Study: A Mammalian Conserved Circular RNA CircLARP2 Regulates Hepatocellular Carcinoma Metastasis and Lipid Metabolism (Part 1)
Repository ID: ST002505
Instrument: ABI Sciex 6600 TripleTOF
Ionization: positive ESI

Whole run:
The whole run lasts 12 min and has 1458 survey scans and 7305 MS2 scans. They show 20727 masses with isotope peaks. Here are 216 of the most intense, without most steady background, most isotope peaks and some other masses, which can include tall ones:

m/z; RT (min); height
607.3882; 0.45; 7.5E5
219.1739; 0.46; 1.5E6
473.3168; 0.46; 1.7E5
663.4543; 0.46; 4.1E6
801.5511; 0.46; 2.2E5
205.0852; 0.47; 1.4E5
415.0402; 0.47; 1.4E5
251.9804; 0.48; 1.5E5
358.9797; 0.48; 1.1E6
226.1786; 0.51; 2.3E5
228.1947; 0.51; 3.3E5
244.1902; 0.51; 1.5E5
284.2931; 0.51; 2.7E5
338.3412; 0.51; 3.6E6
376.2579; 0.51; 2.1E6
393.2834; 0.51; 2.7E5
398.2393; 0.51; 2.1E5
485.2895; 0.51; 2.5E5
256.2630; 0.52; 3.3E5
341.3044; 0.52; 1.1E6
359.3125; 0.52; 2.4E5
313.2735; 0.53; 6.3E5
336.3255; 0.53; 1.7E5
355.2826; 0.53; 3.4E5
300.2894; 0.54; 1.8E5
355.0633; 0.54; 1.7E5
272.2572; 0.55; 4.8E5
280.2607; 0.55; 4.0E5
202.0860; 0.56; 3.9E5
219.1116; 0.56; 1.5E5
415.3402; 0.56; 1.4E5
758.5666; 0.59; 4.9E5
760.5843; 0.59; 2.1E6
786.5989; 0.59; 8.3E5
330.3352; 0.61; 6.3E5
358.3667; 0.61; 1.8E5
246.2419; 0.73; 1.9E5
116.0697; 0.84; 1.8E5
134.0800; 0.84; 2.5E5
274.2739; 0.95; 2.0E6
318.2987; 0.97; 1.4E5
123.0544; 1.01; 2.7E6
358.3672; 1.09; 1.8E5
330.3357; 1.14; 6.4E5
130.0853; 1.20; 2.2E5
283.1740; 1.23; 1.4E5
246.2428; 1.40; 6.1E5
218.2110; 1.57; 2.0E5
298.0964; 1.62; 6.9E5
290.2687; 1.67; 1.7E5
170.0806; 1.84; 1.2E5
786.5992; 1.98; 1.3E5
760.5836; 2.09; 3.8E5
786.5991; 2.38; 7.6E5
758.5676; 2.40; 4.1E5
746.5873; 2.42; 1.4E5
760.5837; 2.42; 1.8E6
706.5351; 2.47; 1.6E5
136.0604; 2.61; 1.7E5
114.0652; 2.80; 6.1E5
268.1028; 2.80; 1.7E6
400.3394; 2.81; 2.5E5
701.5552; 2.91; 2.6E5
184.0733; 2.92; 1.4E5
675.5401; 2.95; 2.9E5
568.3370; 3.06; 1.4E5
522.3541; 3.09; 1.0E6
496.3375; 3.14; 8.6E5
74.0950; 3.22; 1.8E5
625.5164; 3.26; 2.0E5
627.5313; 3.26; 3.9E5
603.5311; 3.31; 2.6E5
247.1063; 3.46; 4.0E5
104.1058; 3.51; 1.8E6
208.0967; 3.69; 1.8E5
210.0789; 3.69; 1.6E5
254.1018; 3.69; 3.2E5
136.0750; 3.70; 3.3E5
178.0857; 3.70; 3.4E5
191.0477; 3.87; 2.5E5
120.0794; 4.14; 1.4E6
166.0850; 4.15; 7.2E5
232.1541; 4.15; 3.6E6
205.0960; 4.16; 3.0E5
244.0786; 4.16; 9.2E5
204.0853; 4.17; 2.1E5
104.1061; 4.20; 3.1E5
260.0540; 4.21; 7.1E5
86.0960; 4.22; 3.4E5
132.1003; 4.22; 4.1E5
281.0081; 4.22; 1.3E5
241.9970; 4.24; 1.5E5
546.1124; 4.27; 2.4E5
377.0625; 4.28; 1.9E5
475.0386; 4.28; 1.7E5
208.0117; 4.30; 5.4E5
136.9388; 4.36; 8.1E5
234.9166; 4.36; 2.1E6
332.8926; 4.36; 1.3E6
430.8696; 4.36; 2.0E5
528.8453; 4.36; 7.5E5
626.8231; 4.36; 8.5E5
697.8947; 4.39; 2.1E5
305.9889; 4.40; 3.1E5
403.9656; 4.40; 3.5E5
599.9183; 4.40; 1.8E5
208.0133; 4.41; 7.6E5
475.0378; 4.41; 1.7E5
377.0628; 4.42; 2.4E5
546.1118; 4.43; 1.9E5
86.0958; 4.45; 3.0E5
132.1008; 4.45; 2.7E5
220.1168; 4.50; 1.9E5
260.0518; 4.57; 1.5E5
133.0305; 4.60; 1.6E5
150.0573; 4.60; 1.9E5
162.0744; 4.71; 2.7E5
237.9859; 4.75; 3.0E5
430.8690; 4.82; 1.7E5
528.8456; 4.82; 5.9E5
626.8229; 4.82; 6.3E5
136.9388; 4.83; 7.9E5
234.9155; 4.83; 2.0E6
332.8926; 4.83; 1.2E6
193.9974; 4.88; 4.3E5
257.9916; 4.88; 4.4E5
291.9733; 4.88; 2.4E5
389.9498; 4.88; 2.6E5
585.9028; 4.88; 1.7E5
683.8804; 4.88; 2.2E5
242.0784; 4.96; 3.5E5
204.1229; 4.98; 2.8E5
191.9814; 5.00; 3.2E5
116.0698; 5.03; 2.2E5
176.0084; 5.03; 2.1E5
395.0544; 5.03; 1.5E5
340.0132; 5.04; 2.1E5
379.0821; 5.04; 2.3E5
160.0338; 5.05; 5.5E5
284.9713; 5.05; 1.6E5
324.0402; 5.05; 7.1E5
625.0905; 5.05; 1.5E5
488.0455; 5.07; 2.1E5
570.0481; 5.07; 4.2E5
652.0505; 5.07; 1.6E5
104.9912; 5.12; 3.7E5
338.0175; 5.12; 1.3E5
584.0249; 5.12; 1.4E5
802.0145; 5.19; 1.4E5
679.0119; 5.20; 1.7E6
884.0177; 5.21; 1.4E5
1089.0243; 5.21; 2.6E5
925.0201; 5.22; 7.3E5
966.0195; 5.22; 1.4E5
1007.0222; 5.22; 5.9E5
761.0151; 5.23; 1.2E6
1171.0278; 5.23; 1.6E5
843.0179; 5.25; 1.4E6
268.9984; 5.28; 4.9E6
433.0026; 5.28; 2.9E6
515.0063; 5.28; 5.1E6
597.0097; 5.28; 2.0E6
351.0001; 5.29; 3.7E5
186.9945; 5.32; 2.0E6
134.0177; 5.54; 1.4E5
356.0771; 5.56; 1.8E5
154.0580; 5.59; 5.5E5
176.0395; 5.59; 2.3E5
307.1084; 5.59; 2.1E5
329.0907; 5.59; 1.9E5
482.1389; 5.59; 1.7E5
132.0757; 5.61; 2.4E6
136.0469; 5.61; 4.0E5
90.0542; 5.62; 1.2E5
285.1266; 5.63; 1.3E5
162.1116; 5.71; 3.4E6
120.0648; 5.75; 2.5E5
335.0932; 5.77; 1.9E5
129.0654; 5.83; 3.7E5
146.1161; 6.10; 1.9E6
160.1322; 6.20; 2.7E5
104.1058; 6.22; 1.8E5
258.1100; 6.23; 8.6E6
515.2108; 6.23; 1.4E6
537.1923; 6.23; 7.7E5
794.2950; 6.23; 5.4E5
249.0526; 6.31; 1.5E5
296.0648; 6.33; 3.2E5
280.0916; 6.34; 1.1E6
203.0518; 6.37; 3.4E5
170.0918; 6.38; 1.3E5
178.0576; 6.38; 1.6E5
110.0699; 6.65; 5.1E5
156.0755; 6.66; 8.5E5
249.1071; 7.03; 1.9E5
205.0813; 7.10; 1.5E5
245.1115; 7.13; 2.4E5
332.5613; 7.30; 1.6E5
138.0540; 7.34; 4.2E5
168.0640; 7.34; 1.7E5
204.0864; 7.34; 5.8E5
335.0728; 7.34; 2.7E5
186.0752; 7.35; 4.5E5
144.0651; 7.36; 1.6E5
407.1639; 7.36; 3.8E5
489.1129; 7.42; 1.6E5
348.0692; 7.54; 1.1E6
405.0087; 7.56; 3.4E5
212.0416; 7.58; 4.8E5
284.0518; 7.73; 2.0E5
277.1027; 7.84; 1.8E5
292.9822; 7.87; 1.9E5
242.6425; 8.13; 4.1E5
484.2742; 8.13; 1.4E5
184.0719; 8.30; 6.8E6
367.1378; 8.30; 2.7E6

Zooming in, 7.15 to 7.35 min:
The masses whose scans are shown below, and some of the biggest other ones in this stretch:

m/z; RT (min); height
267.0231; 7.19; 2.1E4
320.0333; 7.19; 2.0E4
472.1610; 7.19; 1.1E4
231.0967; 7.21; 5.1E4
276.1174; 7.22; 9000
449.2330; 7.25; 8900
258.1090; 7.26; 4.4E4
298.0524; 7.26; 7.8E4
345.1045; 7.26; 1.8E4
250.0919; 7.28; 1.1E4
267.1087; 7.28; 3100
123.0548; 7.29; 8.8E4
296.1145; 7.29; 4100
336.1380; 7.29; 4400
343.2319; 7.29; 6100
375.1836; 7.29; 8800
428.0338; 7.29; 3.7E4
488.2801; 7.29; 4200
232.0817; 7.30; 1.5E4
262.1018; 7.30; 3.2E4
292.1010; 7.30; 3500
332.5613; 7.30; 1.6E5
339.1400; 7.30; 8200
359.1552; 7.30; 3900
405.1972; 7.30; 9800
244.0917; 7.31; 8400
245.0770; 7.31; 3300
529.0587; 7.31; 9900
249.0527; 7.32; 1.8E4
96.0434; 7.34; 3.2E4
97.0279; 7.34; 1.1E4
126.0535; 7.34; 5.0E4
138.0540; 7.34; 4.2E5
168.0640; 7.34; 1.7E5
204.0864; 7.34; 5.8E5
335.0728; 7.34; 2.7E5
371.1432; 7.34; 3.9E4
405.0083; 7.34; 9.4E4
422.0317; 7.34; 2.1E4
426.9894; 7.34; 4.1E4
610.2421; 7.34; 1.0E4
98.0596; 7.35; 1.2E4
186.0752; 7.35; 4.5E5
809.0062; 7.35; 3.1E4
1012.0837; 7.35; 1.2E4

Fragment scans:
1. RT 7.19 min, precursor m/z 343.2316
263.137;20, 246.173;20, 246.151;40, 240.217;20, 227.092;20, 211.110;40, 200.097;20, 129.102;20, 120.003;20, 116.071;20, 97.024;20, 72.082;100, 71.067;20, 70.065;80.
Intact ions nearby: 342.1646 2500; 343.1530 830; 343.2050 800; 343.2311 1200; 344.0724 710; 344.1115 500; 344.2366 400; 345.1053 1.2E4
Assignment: By mass alone: 116.071 C5H10NO2+, 70.065 C4H8N+. The spectrum may be mixed.

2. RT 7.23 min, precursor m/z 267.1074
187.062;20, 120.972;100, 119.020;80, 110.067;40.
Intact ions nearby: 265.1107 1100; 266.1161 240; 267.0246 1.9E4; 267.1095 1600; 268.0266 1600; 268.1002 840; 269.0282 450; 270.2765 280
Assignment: The ion is C11H15N4O4+. This ion alone may not settle the call. The spectrum may be mixed.

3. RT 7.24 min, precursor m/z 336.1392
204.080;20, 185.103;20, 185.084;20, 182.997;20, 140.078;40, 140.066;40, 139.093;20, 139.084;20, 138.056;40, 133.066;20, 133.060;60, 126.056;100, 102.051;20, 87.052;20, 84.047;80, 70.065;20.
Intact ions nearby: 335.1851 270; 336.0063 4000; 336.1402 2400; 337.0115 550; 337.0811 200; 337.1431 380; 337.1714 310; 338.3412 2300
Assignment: Tentative composition C12H22N3O8+. The spectrum may be mixed.

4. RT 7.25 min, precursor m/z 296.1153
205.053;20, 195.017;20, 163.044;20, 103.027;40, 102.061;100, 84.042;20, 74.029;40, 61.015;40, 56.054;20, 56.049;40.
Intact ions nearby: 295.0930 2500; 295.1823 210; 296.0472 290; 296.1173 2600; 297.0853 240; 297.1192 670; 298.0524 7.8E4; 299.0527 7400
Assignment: Losses from the precursor: C3H9NO2 to 205.053. By mass alone: 56.049 C3H6N+.

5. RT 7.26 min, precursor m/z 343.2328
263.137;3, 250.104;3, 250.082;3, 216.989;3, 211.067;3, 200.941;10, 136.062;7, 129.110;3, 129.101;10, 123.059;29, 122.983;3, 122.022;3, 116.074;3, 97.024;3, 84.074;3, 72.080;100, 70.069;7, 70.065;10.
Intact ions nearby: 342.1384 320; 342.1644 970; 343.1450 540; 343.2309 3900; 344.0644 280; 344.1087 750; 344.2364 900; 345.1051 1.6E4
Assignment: Tentative composition C16H31N4O4+. The call may need more than this one scan. Confidence 0.71.
Ranked candidates for C16H30N4O4 [M+H]+: Lys-Val-Pro, CC(C)C(NC(=O)C(N)CCCCN)C(=O)N1CCCC1C(=O)O: 0.42; something else: 0.58

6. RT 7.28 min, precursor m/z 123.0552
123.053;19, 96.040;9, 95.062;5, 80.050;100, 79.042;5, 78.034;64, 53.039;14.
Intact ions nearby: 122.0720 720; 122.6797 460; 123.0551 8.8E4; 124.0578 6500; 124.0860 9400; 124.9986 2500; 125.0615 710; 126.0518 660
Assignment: The ion is C6H7N2O+. Confidence 1.00. Class: Pyridines and derivatives.

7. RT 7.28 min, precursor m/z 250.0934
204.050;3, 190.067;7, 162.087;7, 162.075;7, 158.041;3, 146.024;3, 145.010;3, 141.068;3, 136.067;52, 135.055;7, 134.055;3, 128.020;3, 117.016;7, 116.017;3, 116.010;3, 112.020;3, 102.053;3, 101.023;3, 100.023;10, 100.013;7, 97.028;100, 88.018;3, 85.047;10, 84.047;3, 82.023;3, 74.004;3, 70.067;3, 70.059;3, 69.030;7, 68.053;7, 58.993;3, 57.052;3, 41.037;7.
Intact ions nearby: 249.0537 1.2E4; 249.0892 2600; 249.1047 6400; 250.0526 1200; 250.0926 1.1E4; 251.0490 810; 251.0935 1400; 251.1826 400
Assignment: The ion is C10H12N5O3+. A better scan would help confirm this. Confidence 0.97.

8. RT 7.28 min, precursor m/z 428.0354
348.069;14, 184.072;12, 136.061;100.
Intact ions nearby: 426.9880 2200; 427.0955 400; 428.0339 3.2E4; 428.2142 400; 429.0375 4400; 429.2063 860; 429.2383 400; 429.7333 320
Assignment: Tentatively Adenosine 5'-diphosphate, Nc1ncnc2c1ncn2C1OC(COP(=O)(O)OP(=O)(O)O)C(O)C1O (C10H15N5O10P2, [M+H]+). A better scan would help confirm this. Confidence 0.65.
Ranked candidates for C10H15N5O10P2 [M+H]+: Adenosine 5'-diphosphate, Nc1ncnc2c1ncn2C1OC(COP(=O)(O)OP(=O)(O)O)C(O)C1O: 0.65; Adenosine 3',5'-diphosphate, Nc1ncnc2c1ncn2C1OC(COP(=O)(O)O)C(OP(=O)(O)O)C1O: 0.05; something else: 0.30

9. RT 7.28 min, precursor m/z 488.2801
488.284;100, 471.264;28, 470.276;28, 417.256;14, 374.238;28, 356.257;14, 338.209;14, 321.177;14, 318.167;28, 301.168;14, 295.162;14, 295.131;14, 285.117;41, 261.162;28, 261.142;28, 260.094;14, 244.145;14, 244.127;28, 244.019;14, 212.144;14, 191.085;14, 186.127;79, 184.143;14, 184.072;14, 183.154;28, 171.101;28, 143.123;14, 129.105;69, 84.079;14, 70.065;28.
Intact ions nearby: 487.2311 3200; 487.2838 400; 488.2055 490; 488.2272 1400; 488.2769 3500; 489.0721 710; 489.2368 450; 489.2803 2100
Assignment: By mass alone: 84.079 C5H10N+, 70.065 C4H8N+.

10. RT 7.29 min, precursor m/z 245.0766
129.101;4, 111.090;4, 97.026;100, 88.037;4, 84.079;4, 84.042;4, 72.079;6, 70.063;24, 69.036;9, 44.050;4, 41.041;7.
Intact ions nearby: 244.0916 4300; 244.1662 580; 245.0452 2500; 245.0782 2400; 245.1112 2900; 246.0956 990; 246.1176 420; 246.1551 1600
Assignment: The ion is C9H13N2O6+. This ion alone may not settle the call. Some main peaks are unassigned, so the spectrum may be mixed. The spectrum may be mixed.

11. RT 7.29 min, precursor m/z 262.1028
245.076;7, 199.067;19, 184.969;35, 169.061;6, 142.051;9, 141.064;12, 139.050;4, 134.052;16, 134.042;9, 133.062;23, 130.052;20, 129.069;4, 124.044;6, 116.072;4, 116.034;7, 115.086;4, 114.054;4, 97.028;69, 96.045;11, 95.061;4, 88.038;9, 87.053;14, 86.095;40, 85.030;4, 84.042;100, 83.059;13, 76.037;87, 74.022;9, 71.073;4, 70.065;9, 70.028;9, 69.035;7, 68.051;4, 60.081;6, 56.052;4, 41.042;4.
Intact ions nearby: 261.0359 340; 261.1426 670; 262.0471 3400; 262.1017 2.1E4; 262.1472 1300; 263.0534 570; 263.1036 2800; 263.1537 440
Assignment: Tentative composition C9H16N3O6+. The call may need more than this one scan.

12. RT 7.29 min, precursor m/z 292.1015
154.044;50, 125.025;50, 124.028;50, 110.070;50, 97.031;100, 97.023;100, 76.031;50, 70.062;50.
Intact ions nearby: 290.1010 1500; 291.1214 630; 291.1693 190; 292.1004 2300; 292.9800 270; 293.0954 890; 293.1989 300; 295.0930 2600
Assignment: Tentative composition C11H18NO8+. This ion alone may not settle the call. Some main peaks are unassigned, so the spectrum may be mixed.

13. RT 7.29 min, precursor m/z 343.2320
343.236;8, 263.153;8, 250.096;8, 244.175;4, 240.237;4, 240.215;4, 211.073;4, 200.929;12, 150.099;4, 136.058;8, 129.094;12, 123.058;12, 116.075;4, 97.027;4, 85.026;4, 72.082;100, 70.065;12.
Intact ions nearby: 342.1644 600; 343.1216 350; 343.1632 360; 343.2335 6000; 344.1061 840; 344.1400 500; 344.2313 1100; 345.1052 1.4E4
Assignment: By mass alone: 72.082 C4H10N+, 70.065 C4H8N+.

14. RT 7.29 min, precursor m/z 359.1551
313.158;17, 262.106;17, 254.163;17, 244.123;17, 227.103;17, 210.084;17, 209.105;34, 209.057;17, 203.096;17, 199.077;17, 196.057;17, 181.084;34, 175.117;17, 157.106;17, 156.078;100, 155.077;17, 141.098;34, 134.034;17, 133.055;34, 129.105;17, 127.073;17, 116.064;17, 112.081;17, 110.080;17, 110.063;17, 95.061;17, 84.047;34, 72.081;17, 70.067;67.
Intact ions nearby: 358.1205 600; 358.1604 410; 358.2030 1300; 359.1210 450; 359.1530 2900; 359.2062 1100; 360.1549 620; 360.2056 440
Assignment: Losses from the precursor: C8H13NO5 to 156.078. By mass alone: 95.061 C5H7N2+, 72.081 C4H10N+.

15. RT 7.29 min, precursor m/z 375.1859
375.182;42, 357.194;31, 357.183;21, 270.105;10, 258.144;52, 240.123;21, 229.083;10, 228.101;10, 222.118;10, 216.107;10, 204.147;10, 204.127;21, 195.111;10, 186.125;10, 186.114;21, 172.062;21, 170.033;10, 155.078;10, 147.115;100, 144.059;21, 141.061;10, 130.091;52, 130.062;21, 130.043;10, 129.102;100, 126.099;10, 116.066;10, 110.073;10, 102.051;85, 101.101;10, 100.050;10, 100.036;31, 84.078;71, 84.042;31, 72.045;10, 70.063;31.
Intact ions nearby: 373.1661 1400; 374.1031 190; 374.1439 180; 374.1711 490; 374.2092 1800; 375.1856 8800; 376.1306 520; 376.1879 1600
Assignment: Tentative composition C15H27N4O7+. A better scan would help confirm this.

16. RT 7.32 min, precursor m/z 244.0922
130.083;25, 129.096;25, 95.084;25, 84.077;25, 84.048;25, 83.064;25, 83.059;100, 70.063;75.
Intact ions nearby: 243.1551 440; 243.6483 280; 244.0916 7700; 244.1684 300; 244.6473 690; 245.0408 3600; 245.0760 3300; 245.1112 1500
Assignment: The ion is C9H14N3O5+. This ion alone may not settle the call.

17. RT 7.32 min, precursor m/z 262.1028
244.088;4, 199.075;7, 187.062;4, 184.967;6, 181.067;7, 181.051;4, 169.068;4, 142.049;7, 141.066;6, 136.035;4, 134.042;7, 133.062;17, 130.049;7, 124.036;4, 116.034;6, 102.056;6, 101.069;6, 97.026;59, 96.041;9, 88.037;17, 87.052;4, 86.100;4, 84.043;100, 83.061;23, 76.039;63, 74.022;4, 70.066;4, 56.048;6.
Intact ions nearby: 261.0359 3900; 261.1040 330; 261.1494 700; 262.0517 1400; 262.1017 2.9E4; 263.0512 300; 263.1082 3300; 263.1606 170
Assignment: Ion C9H16N3O6+, likely [M+H]+ of C9H15N3O6; structure open. Confidence 0.95. Class: Carboxylic acids and derivatives.
Ranked candidates for C9H15N3O6 [M+H]+: NC(CCC(=O)NCC(=O)NCC(=O)O)C(=O)O: 0.19; something else: 0.81

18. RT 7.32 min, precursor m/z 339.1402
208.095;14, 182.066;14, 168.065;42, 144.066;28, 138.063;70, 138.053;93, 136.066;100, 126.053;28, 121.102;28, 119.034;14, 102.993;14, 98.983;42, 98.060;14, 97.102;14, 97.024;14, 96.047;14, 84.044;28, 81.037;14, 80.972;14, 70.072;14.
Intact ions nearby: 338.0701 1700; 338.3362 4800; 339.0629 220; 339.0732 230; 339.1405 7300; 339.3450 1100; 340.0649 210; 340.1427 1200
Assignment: By mass alone: 121.102 C9H13+, 97.102 C7H13+, 84.044 C4H6NO+.

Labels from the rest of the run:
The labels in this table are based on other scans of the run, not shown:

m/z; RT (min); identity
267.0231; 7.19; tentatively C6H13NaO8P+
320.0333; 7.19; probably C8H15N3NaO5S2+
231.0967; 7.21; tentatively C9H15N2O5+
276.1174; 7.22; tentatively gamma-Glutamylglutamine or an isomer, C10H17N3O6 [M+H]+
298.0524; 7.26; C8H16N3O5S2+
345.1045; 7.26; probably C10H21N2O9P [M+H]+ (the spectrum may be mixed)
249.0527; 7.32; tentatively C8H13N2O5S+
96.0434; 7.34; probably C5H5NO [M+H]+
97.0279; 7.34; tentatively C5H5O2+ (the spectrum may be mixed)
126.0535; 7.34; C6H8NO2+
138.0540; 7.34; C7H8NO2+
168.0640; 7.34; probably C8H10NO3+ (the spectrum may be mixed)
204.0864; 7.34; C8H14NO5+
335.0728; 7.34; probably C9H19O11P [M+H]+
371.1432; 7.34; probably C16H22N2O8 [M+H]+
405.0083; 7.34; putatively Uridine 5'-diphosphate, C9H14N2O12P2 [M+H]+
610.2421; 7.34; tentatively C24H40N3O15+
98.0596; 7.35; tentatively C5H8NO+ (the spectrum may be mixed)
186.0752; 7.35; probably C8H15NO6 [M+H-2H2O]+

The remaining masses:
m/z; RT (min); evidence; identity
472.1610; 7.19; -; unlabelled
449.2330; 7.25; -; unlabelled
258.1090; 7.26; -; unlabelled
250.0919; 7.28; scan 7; probably C10H12N5O3+
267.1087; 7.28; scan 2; probably C11H15N4O4+ (the spectrum may be mixed)
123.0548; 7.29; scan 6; C6H7N2O+
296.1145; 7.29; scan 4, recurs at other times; unlabelled (perhaps background, or a peak's tail)
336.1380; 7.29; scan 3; tentatively C12H22N3O8+ (the spectrum may be mixed)
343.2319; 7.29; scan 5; tentatively C16H31N4O4+
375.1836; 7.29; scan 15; tentatively C15H27N4O7+
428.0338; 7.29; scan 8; tentatively Adenosine 5'-diphosphate, C10H15N5O10P2 [M+H]+
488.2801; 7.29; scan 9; unlabelled
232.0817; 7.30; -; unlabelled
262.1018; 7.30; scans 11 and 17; probably C9H15N3O6 [M+H]+
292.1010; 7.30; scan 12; tentatively C11H18NO8+ (the spectrum may be mixed)
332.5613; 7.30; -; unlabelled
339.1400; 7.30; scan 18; unlabelled
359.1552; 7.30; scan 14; unlabelled
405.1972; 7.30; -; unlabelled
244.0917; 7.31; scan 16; probably C9H14N3O5+
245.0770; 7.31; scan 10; probably C9H13N2O6+ (the spectrum may be mixed)
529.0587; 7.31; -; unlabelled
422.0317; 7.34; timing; probably [M+NH4]+ of the molecule that gives 405.0083 (putatively Uridine 5'-diphosphate)
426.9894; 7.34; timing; probably [M+Na]+ of the molecule that gives 405.0083 (putatively Uridine 5'-diphosphate)
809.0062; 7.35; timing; probably [2M+H]+ of the molecule that gives 405.0083 (putatively Uridine 5'-diphosphate)
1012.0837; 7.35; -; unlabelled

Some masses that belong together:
- At 7.34 min, 4 masses probably come from one molecule, putatively Uridine 5'-diphosphate (C9H14N2O12P2): 405.0083 [M+H]+, 426.9894 [M+Na]+, 422.0317 [M+NH4]+ and 809.0062 [2M+H]+.